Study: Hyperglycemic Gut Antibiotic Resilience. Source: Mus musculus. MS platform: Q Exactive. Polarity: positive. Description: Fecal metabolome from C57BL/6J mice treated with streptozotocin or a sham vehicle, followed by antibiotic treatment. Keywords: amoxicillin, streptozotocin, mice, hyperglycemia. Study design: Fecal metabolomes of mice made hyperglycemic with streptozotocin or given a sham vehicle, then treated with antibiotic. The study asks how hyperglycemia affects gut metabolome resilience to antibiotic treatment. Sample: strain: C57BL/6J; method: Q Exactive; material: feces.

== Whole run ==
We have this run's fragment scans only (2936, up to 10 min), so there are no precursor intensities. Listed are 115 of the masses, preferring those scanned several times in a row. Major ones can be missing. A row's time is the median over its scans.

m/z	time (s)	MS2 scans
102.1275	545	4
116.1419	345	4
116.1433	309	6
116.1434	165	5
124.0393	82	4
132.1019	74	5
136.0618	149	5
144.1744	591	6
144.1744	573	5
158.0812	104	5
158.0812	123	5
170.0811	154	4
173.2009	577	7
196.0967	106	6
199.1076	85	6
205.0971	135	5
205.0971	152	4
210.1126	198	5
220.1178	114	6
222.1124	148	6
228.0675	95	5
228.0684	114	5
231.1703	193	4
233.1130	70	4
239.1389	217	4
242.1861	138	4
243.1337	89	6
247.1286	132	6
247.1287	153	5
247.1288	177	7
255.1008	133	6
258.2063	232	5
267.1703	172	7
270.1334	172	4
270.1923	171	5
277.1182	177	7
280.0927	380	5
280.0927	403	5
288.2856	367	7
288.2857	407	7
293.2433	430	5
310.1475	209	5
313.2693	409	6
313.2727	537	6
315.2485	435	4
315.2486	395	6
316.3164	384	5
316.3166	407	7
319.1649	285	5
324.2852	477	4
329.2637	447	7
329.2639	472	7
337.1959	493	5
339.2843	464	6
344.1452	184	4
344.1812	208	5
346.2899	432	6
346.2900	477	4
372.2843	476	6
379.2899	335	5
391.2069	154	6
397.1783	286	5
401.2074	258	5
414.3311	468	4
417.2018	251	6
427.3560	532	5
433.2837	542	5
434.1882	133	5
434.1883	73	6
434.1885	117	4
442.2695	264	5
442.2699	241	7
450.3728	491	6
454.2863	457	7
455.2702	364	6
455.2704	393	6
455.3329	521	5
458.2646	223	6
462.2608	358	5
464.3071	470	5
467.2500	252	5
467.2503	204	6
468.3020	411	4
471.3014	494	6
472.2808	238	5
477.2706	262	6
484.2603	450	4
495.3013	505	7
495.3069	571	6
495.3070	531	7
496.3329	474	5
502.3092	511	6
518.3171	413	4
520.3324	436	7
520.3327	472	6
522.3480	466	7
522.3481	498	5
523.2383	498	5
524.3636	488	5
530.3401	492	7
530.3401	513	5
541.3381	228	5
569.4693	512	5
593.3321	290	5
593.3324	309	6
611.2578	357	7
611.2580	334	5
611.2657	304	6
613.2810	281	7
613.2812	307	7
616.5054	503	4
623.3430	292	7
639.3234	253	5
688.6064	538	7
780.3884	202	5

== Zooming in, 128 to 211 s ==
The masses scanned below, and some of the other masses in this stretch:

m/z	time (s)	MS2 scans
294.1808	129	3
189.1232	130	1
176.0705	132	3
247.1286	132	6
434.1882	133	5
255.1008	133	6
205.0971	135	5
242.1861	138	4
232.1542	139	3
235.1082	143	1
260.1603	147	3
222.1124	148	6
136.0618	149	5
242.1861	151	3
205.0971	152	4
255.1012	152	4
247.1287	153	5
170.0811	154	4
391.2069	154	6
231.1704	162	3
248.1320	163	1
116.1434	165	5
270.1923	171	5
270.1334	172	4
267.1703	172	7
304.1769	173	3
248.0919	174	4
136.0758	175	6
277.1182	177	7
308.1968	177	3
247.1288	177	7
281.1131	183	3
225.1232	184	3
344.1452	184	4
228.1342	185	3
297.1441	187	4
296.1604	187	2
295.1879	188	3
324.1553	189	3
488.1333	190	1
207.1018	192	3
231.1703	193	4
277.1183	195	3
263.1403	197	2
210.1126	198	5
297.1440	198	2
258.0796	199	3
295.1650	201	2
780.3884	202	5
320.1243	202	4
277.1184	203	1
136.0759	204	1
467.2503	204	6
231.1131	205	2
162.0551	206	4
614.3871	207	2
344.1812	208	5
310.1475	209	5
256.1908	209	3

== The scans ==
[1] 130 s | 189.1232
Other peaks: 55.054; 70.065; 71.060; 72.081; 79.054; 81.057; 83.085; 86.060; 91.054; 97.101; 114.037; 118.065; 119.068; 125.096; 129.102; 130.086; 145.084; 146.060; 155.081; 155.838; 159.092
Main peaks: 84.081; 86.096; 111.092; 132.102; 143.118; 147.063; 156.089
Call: Ion C8H17N2O3+, likely [M+H]+ of C8H16N2O3; structure open. Confidence 0.93. Class: Carboxylic acids and derivatives. This scan alone may not settle the call.
Candidates for C8H16N2O3 [M+H]+, with the chance of each:
  0.41 Gly-Leu, CC(C)CC(NC(=O)CN)C(=O)O
  0.06 Gly-Ile, CCC(C)C(NC(=O)CN)C(=O)O
  0.53 not listed
Annotated peaks:
  155.081 = C7H11N2O2+
  143.118 = C7H15N2O+ loss of CH2O2
  132.102 = C6H14NO2+ loss of C2H3NO
  130.086 = C6H12NO2+ loss of C2H5NO
  129.102 = C6H13N2O+ loss of C2H4O2
  118.065 = C8H8N+
  111.092 = C6H11N2+ loss of C2H6O3
  97.101 = C7H13+ loss of CH4N2O3
  91.054 = C7H7+
  86.096 = C5H12N+
  84.081 = C5H10N+
  83.085 = C6H11+
  72.081 = C4H10N+
  71.060 = C3H7N2+
  55.054 = C4H7+

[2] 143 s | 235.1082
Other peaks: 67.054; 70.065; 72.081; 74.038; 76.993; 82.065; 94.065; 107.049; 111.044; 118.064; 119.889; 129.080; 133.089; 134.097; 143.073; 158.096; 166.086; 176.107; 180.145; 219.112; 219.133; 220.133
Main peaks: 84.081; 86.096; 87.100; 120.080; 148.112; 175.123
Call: Ion formula probably C12H15N2O3+. Confidence 0.53.
Annotated peaks:
  176.107 = C11H14NO+ loss of CHNO2
  166.086 = C9H12NO2+ loss of C3H3NO
  158.096 = C11H12N+ loss of CH3NO3
  148.112 = C10H14N+ loss of C2HNO3
  134.097 = C9H12N+
  120.080 = C8H10N+
  118.064 = C8H8N+
  111.044 = C6H7O2+
  107.049 = C7H7O+
  94.065 = C6H8N+
  84.081 = C5H10N+
  82.065 = C5H8N+
  72.081 = C4H10N+
  70.065 = C4H8N+
  67.054 = C5H7+

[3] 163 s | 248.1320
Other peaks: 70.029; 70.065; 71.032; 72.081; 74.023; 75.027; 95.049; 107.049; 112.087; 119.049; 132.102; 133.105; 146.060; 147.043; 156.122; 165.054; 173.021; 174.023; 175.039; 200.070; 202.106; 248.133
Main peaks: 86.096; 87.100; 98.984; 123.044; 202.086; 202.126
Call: Ion formula C10H19N2O5+; adduct and structure open. The selected precursor is its M+1 isotope peak.

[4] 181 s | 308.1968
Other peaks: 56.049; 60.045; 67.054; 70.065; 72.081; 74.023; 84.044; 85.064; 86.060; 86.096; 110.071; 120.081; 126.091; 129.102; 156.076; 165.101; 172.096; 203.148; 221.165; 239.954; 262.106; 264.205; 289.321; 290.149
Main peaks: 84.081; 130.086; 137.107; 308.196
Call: Ion formula C16H26N3O3+; adduct and structure open. Confidence 1.00. Class: Carboxylic acids and derivatives.
Candidates for C16H25N3O3 [M+H]+, with the chance of each:
  0.09 CC(=O)NC(CCCCn1c(C)nc2c1CCCC2)C(=O)O (in silico)
  0.04 CC(=O)NC(CCCCn1ccnc1C1CCCC1)C(=O)O (in silico)
  0.87 not listed
Annotated peaks:
  308.196 = C16H26N3O3+ precursor
  221.165 = C13H21N2O+ loss of C3H5NO2
  172.096 = C8H14NO3+
  137.107 = C8H13N2+
  130.086 = C6H12NO2+
  126.091 = C7H12NO+
  120.081 = C8H10N+
  86.096 = C5H12N+
  86.060 = C4H8NO+
  85.064 = C5H9O+
  84.081 = C5H10N+
  84.044 = C4H6NO+
  72.081 = C4H10N+
  70.065 = C4H8N+
  67.054 = C5H7+
  60.045 = C2H6NO+

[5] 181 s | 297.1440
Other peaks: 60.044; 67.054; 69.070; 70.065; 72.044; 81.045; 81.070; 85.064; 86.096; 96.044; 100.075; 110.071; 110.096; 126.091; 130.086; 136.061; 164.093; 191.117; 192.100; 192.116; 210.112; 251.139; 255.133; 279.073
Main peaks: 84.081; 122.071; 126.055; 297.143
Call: Ion C14H21N2O5+, likely [M+H]+ of C14H20N2O5; structure open. Confidence 0.97. Class: Carboxylic acids and derivatives.
Annotated peaks:
  297.143 = C14H21N2O5+ precursor
  255.133 = C12H19N2O4+ loss of C2H2O
  251.139 = C13H19N2O3+ loss of CH2O2
  210.112 = C11H16NO3+ loss of C3H5NO2
  191.117 = C11H15N2O+
  136.061 = C4H10NO4+
  130.086 = C6H12NO2+
  126.091 = C7H12NO+
  126.055 = C6H8NO2+
  110.096 = C7H12N+
  100.075 = C5H10NO+
  96.044 = C5H6NO+
  86.096 = C5H12N+
  85.064 = C5H9O+
  84.081 = C5H10N+
  81.070 = C6H9+
  81.045 = C4H5N2+
  72.044 = C3H6NO+
  70.065 = C4H8N+
  69.070 = C5H9+
  67.054 = C5H7+
  60.044 = C2H6NO+

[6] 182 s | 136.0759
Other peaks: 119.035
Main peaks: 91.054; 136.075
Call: Ion formula C8H10NO+; adduct and structure open. Confidence 1.00. Class: Benzene and substituted derivatives.
Annotated peaks:
  136.075 = C8H10NO+ precursor
  91.054 = C7H7+ loss of CH3NO

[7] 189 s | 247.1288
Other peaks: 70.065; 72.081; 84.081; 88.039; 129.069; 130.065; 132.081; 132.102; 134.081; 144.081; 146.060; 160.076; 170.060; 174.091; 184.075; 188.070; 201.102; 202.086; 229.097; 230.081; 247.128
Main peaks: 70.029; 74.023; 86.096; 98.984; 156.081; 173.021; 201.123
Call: Ion formula C10H19N2O5+; adduct and structure open. This scan alone may not settle the call.

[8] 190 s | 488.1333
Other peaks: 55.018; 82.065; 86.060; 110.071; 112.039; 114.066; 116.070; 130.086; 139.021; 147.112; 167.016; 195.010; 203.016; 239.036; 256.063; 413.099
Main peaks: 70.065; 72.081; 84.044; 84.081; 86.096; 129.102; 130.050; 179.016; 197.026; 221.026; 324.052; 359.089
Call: Precursor loses C5H7NO3 to 359.089. Fragments with one fitting formula: 147.112 C6H15N2O2+, 130.086 C6H12NO2+, 130.050 C5H8NO3+, 129.102 C6H13N2O+, 116.070 C5H10NO2+, 114.066 C4H8N3O+, 112.039 C5H6NO2+, 110.071 C5H8N3+, 86.096 C5H12N+, 86.060 C4H8NO+, 84.081 C5H10N+, 84.044 C4H6NO+, 82.065 C5H8N+, 72.081 C4H10N+, 70.065 C4H8N+, 55.018 C3H3O+. Tentative formulas, best first: C19H26N3O10S+ 0.12.

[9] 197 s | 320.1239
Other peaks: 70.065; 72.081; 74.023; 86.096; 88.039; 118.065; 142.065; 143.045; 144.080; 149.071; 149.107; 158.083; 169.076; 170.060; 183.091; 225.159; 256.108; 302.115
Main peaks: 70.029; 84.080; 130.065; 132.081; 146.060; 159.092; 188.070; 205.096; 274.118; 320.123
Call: Tentatively NC(CC(=O)NC(Cc1c[nH]c2ccccc12)C(=O)O)C(=O)O or a related isomer (C15H17N3O5, [M+H]+). Confidence 0.52. Class: Carboxylic acids and derivatives.
Candidates for C15H17N3O5 [M+H]+, with the chance of each:
  0.40 NC(CC(=O)NC(Cc1c[nH]c2ccccc12)C(=O)O)C(=O)O
  0.21 aspartyltryptophan, NC(CC(=O)O)C(=O)NC(Cc1c[nH]c2ccccc12)C(=O)O
  0.39 not listed
Annotated peaks:
  320.123 = C15H18N3O5+ precursor
  274.118 = C14H16N3O3+ loss of CH2O2
  256.108 = C14H14N3O2+ loss of CH2O2 + H2O
  205.096 = C11H13N2O2+
  188.070 = C11H10NO2+
  183.091 = C12H11N2+
  170.060 = C11H8NO+
  169.076 = C11H9N2+
  159.092 = C10H11N2+
  158.083 = C10H10N2+•
  149.107 = C9H13N2+
  149.071 = C8H9N2O+
  146.060 = C9H8NO+
  144.080 = C10H10N+
  143.045 = C5H7N2O3+
  142.065 = C10H8N+
  132.081 = C9H10N+
  130.065 = C9H8N+
  118.065 = C8H8N+
  88.039 = C3H6NO2+
  86.096 = C5H12N+
  84.080 = C5H10N+
  74.023 = C2H4NO2+
  72.081 = C4H10N+
  70.065 = C4H8N+
  70.029 = C3H4NO+

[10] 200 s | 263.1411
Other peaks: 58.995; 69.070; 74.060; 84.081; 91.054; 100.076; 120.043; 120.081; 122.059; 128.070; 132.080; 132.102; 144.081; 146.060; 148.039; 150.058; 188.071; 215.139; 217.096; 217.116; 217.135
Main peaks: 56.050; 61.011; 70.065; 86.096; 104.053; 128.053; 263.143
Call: Ion C11H23N2O3S+, likely [M+H]+ of C11H22N2O3S; structure open. Confidence 0.95. Class: Carboxylic acids and derivatives.
Candidates for C11H22N2O3S [M+H]+, with the chance of each:
  0.42 methionylisoleucine, CCC(C)C(NC(=O)C(N)CCSC)C(=O)O
  0.58 not listed
Annotated peaks:
  263.143 = C11H23N2O3S+ precursor
  215.139 = C10H19N2O3+ loss of CH4S
  132.102 = C6H14NO2+
  132.080 = C9H10N+
  128.070 = C6H10NO2+
  128.053 = C6H10NS+
  122.059 = C7H8NO+
  120.081 = C8H10N+
  104.053 = C4H10NS+
  100.076 = C5H10NO+
  91.054 = C7H7+
  86.096 = C5H12N+
  84.081 = C5H10N+
  70.065 = C4H8N+
  69.070 = C5H9+
  61.011 = C2H5S+
  56.050 = C3H6N+

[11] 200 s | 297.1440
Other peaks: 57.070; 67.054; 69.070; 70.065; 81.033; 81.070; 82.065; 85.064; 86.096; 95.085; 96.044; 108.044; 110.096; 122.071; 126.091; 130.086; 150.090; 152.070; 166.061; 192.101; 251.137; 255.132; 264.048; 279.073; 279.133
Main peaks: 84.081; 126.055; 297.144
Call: Ion C14H21N2O5+, likely [M+H]+ of C14H20N2O5; structure open. Confidence 0.90. Class: Carboxylic acids and derivatives.
Candidates for C14H20N2O5 [M+H]+, with the chance of each:
  0.10 CC(=O)NC(CCCCn1ccc(=O)c(O)c1C)C(=O)O (in silico)
  0.07 CC(=O)NC(CCCCn1cc(O)c(=O)cc1C)C(=O)O (in silico)
  0.83 not listed
Annotated peaks:
  297.144 = C14H21N2O5+ precursor
  279.133 = C14H19N2O4+ loss of H2O
  255.132 = C12H19N2O4+ loss of C2H2O
  251.137 = C13H19N2O3+ loss of CH2O2
  192.101 = C11H14NO2+
  152.070 = C8H10NO2+
  150.090 = C9H12NO+
  130.086 = C6H12NO2+
  126.091 = C7H12NO+
  126.055 = C6H8NO2+
  110.096 = C7H12N+
  108.044 = C6H6NO+
  96.044 = C5H6NO+
  95.085 = C7H11+
  86.096 = C5H12N+
  85.064 = C5H9O+
  84.081 = C5H10N+
  82.065 = C5H8N+
  81.070 = C6H9+
  81.033 = C5H5O+
  70.065 = C4H8N+
  69.070 = C5H9+
  67.054 = C5H7+
  57.070 = C4H9+

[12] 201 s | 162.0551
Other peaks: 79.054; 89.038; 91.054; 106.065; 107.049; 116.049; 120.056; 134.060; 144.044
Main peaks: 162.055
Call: Ion formula C9H8NO2+; adduct and structure open. Confidence 1.00. Class: Quinolines and derivatives. May be an in-source fragment.
Annotated peaks:
  162.055 = C9H8NO2+ precursor
  144.044 = C9H6NO+ loss of H2O
  134.060 = C8H8NO+ loss of CO
  116.049 = C8H6N+ loss of CH2O2
  107.049 = C7H7O+ loss of C2HNO
  106.065 = C7H8N+ loss of C2O2
  91.054 = C7H7+ loss of C2HNO2
  89.038 = C7H5+ loss of C2H3NO2

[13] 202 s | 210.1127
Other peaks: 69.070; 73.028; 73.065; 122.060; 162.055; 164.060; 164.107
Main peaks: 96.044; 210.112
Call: Ion formula probably C11H16NO3+. Confidence 0.76.
Candidates for C11H15NO3 [M+H]+, with the chance of each:
  0.14 2-(3-hydroxypyridin-1-ium-1-yl)-4-methylpentanoate, CC(C)CC(C(=O)[O-])[n+]1cccc(O)c1
  0.86 not listed
Annotated peaks:
  210.112 = C11H16NO3+ precursor
  162.055 = C9H8NO2+
  96.044 = C5H6NO+
  73.065 = C4H9O+
  73.028 = C3H5O2+
  69.070 = C5H9+

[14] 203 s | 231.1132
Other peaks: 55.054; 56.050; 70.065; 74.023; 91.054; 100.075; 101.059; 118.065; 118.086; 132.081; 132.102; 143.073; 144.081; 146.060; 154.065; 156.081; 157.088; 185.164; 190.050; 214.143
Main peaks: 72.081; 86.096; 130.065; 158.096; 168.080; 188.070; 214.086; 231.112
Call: Ion formula C13H15N2O2+; adduct and structure open. Confidence 1.00. Class: Harmala alkaloids.
Annotated peaks:
  231.112 = C13H15N2O2+ precursor
  214.086 = C13H12NO2+ loss of NH3
  188.070 = C11H10NO2+ loss of C2H5N
  168.080 = C12H10N+ loss of CH5NO2
  158.096 = C11H12N+ loss of C2H3NO2
  156.081 = C11H10N+ loss of C2H5NO2
  154.065 = C11H8N+ loss of C2H7NO2
  146.060 = C9H8NO+ loss of C4H7NO
  144.081 = C10H10N+ loss of C3H5NO2
  143.073 = C10H9N+•
  130.065 = C9H8N+
  118.065 = C8H8N+
  100.075 = C5H10NO+
  74.023 = C2H4NO2+
  72.081 = C4H10N+
  55.054 = C4H7+

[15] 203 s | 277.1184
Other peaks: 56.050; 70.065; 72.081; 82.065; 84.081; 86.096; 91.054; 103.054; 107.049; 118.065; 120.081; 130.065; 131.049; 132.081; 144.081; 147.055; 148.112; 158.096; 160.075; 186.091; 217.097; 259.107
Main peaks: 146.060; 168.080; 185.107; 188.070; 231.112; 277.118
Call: Ion C14H17N2O4+, likely [M+H]+ of C14H16N2O4; structure open. Confidence 0.92. Class: Carboxylic acids and derivatives.
Candidates for C14H16N2O4 [M+H]+, with the chance of each:
  0.09 N#CCCC(NC(Cc1ccccc1)C(=O)O)C(=O)O (in silico)
  0.04 2-(1-carboxyethylamino)-3-(1H-indol-3-yl)propanoic acid, CC(NC(Cc1c[nH]c2ccccc12)C(=O)O)C(=O)O
  0.87 not listed
Annotated peaks:
  277.118 = C14H17N2O4+ precursor
  259.107 = C14H15N2O3+ loss of H2O
  231.112 = C13H15N2O2+ loss of CH2O2
  217.097 = C12H13N2O2+ loss of C2H4O2
  188.070 = C11H10NO2+ loss of C3H7NO2
  186.091 = C12H12NO+ loss of C2H5NO3
  185.107 = C12H13N2+ loss of C2H4O4
  168.080 = C12H10N+
  160.075 = C10H10NO+
  158.096 = C11H12N+
  148.112 = C10H14N+
  147.055 = C8H7N2O+
  146.060 = C9H8NO+
  144.081 = C10H10N+
  132.081 = C9H10N+
  131.049 = C9H7O+
  130.065 = C9H8N+
  120.081 = C8H10N+
  118.065 = C8H8N+
  107.049 = C7H7O+
  103.054 = C8H7+
  91.054 = C7H7+
  86.096 = C5H12N+
  84.081 = C5H10N+
  82.065 = C5H8N+
  72.081 = C4H10N+
  70.065 = C4H8N+
  56.050 = C3H6N+

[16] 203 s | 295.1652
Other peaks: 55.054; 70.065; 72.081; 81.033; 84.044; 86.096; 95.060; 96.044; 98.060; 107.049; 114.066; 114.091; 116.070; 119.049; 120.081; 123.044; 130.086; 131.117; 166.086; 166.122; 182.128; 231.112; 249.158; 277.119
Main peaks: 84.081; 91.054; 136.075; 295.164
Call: Ion C15H23N2O4+, likely [M+H]+ of C15H22N2O4; structure open. Confidence 0.96. Class: Carboxylic acids and derivatives.
Candidates for C15H22N2O4 [M+H]+, with the chance of each:
  0.18 H-Tyr-Ile-OH, CCC(C)C(NC(=O)C(N)Cc1ccc(O)cc1)C(=O)O
  0.11 2-(6-aminohexanoylamino)-3-(4-hydroxyphenyl)propanoic acid, NCCCCCC(=O)NC(Cc1ccc(O)cc1)C(=O)O
  0.05 H-Tyr-Leu-OH, CC(C)CC(NC(=O)C(N)Cc1ccc(O)cc1)C(=O)O
  0.03 H-Leu-Tyr-OH, CC(C)CC(N)C(=O)NC(Cc1ccc(O)cc1)C(=O)O
  0.63 not listed
Annotated peaks:
  295.164 = C15H23N2O4+ precursor
  231.112 = C13H15N2O2+
  166.086 = C9H12NO2+
  136.075 = C8H10NO+
  130.086 = C6H12NO2+
  120.081 = C8H10N+
  119.049 = C8H7O+
  116.070 = C5H10NO2+
  114.091 = C6H12NO+
  98.060 = C5H8NO+
  96.044 = C5H6NO+
  91.054 = C7H7+
  86.096 = C5H12N+
  84.081 = C5H10N+
  84.044 = C4H6NO+
  72.081 = C4H10N+
  70.065 = C4H8N+
  55.054 = C4H7+

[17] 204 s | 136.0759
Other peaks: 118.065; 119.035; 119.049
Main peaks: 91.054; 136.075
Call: Ion formula C8H10NO+; adduct and structure open. Confidence 1.00. Class: Benzene and substituted derivatives. May be an in-source fragment.
Annotated peaks:
  136.075 = C8H10NO+ precursor
  91.054 = C7H7+ loss of CH3NO

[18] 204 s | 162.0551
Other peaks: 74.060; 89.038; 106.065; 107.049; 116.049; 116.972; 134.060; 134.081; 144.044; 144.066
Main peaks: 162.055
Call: Ion formula C9H8NO2+; adduct and structure open. Confidence 1.00. Class: Quinolines and derivatives.
Annotated peaks:
  162.055 = C9H8NO2+ precursor
  144.044 = C9H6NO+ loss of H2O
  134.060 = C8H8NO+ loss of CO
  116.049 = C8H6N+ loss of CH2O2
  107.049 = C7H7O+ loss of C2HNO
  106.065 = C7H8N+ loss of C2O2
  89.038 = C7H5+ loss of C2H3NO2

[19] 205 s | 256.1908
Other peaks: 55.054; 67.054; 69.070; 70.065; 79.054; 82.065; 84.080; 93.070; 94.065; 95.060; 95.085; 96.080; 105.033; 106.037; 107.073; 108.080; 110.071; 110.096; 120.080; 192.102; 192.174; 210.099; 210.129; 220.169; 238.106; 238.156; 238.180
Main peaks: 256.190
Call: Ion formula C14H26NO3+; adduct and structure open. Confidence 1.00.
Annotated peaks:
  256.190 = C14H26NO3+ precursor
  238.180 = C14H24NO2+ loss of H2O
  220.169 = C14H22NO+ loss of 2 H2O
  192.174 = C13H22N+ loss of CH2O2 + H2O
  120.080 = C8H10N+
  110.096 = C7H12N+
  108.080 = C7H10N+
  105.033 = C7H5O+
  96.080 = C6H10N+
  95.085 = C7H11+
  94.065 = C6H8N+
  93.070 = C7H9+
  84.080 = C5H10N+
  82.065 = C5H8N+
  79.054 = C6H7+
  70.065 = C4H8N+
  69.070 = C5H9+
  67.054 = C5H7+
  55.054 = C4H7+

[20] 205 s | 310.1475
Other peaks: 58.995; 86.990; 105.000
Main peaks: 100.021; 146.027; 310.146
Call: C16H24NO3S+ fits the precursor's mass; [M+H]+ of C16H23NO3S. Structure not assigned.
Annotated peaks:
  310.146 = C16H24NO3S+ precursor
  146.027 = C5H8NO2S+
  105.000 = C3H5O2S+
  100.021 = C4H6NS+
  86.990 = C3H3OS+
  58.995 = C2H3S+

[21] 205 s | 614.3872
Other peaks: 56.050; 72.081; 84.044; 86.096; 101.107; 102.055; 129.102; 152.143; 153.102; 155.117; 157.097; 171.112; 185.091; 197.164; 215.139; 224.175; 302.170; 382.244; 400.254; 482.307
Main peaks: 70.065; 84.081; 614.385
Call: Ion C28H52N7O8+, likely [M+H]+ of C28H51N7O8; structure open. Confidence 0.98. Class: Polypeptides.
Annotated peaks:
  614.385 = C28H52N7O8+ precursor
  400.254 = C18H34N5O5+
  215.139 = C10H19N2O3+
  197.164 = C11H21N2O+
  171.112 = C8H15N2O2+
  153.102 = C8H13N2O+
  129.102 = C6H13N2O+
  102.055 = C4H8NO2+
  101.107 = C5H13N2+
  86.096 = C5H12N+
  84.081 = C5H10N+
  84.044 = C4H6NO+
  70.065 = C4H8N+

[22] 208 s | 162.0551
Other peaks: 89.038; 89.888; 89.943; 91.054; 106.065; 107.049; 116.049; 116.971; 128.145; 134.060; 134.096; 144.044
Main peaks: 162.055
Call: Ion C9H8NO2+, likely [M+H]+ of C9H7NO2; structure open. Confidence 0.96. Class: Quinolines and derivatives.
Candidates for C9H7NO2 [M+H]+, with the chance of each:
  0.06 Quinoline-4,8-diol, Oc1ccnc2c(O)cccc12
  0.05 quinoline-2,6-diol, Oc1ccc2nc(O)ccc2c1
  0.04 1,5-isoquinolinediol, O=c1[nH]ccc2c(O)cccc12
  0.04 4,6-Dihydroxyquinoline, O=c1cc[nH]c2ccc(O)cc12
  0.81 not listed
Annotated peaks:
  162.055 = C9H8NO2+ precursor
  144.044 = C9H6NO+ loss of H2O
  134.060 = C8H8NO+ loss of CO
  116.049 = C8H6N+ loss of CH2O2
  107.049 = C7H7O+ loss of C2HNO
  106.065 = C7H8N+ loss of C2O2
  91.054 = C7H7+ loss of C2HNO2
  89.038 = C7H5+ loss of C2H3NO2

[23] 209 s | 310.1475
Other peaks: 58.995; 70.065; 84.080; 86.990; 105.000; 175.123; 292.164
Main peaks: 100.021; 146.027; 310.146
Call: Best formula C16H23NO3S as [M+H]+; not identified further.
Annotated peaks:
  310.146 = C16H24NO3S+ precursor
  146.027 = C5H8NO2S+
  105.000 = C3H5O2S+
  100.021 = C4H6NS+
  86.990 = C3H3OS+
  58.995 = C2H3S+

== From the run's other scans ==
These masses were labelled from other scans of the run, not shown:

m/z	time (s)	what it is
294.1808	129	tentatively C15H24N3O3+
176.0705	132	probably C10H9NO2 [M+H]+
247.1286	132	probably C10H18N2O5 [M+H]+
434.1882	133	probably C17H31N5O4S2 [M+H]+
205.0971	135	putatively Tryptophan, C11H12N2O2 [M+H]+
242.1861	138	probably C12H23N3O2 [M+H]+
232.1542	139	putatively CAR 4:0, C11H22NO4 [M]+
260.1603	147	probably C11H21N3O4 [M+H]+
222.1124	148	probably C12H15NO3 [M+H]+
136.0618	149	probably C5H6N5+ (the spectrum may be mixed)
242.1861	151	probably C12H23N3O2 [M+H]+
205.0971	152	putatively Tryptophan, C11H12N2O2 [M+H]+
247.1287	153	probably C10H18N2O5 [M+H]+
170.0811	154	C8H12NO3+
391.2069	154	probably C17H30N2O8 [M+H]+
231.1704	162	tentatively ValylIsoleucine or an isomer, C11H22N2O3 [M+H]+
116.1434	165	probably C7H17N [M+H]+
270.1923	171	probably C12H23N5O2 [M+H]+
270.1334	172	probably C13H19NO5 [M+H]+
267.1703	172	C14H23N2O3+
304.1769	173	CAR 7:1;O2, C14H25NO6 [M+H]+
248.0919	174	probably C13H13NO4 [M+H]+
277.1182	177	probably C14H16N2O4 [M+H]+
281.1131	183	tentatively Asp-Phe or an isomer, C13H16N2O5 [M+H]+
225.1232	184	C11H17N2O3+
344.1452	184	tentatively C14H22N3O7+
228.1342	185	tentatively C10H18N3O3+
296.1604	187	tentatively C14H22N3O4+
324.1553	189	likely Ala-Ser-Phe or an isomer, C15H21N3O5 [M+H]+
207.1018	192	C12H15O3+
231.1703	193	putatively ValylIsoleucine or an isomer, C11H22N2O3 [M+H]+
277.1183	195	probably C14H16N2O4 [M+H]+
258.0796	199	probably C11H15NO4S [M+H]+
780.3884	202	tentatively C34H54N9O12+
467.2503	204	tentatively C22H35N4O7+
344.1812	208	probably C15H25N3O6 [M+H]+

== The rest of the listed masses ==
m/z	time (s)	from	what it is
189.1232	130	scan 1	probably C8H16N2O3 [M+H]+
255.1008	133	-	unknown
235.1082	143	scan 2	tentatively C12H15N2O3+
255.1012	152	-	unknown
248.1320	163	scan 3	perhaps an isotope peak of C10H19N2O5+
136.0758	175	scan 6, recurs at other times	C8H10NO+ (perhaps background, or a peak's tail)
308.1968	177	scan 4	C16H26N3O3+
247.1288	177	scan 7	probably C10H19N2O5+
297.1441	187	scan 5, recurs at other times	probably C14H20N2O5 [M+H]+ (perhaps background, or a peak's tail)
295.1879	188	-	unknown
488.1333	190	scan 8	unknown
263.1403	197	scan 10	probably C11H22N2O3S [M+H]+
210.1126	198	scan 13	tentatively C11H16NO3+
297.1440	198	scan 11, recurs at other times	probably C14H20N2O5 [M+H]+ (perhaps background, or a peak's tail)
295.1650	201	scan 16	probably C15H22N2O4 [M+H]+
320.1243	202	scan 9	tentatively NC(CC(=O)NC(Cc1c[nH]c2ccccc12)C(=O)O)C(=O)O or an isomer, C15H17N3O5 [M+H]+
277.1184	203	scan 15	probably C14H16N2O4 [M+H]+
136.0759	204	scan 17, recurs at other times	C8H10NO+ (perhaps background, or a peak's tail)
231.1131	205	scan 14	C13H15N2O2+
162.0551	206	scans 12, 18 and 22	probably C9H7NO2 [M+H]+
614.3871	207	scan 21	probably C28H51N7O8 [M+H]+
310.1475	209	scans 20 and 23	probably C16H23NO3S [M+H]+
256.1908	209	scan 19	C14H26NO3+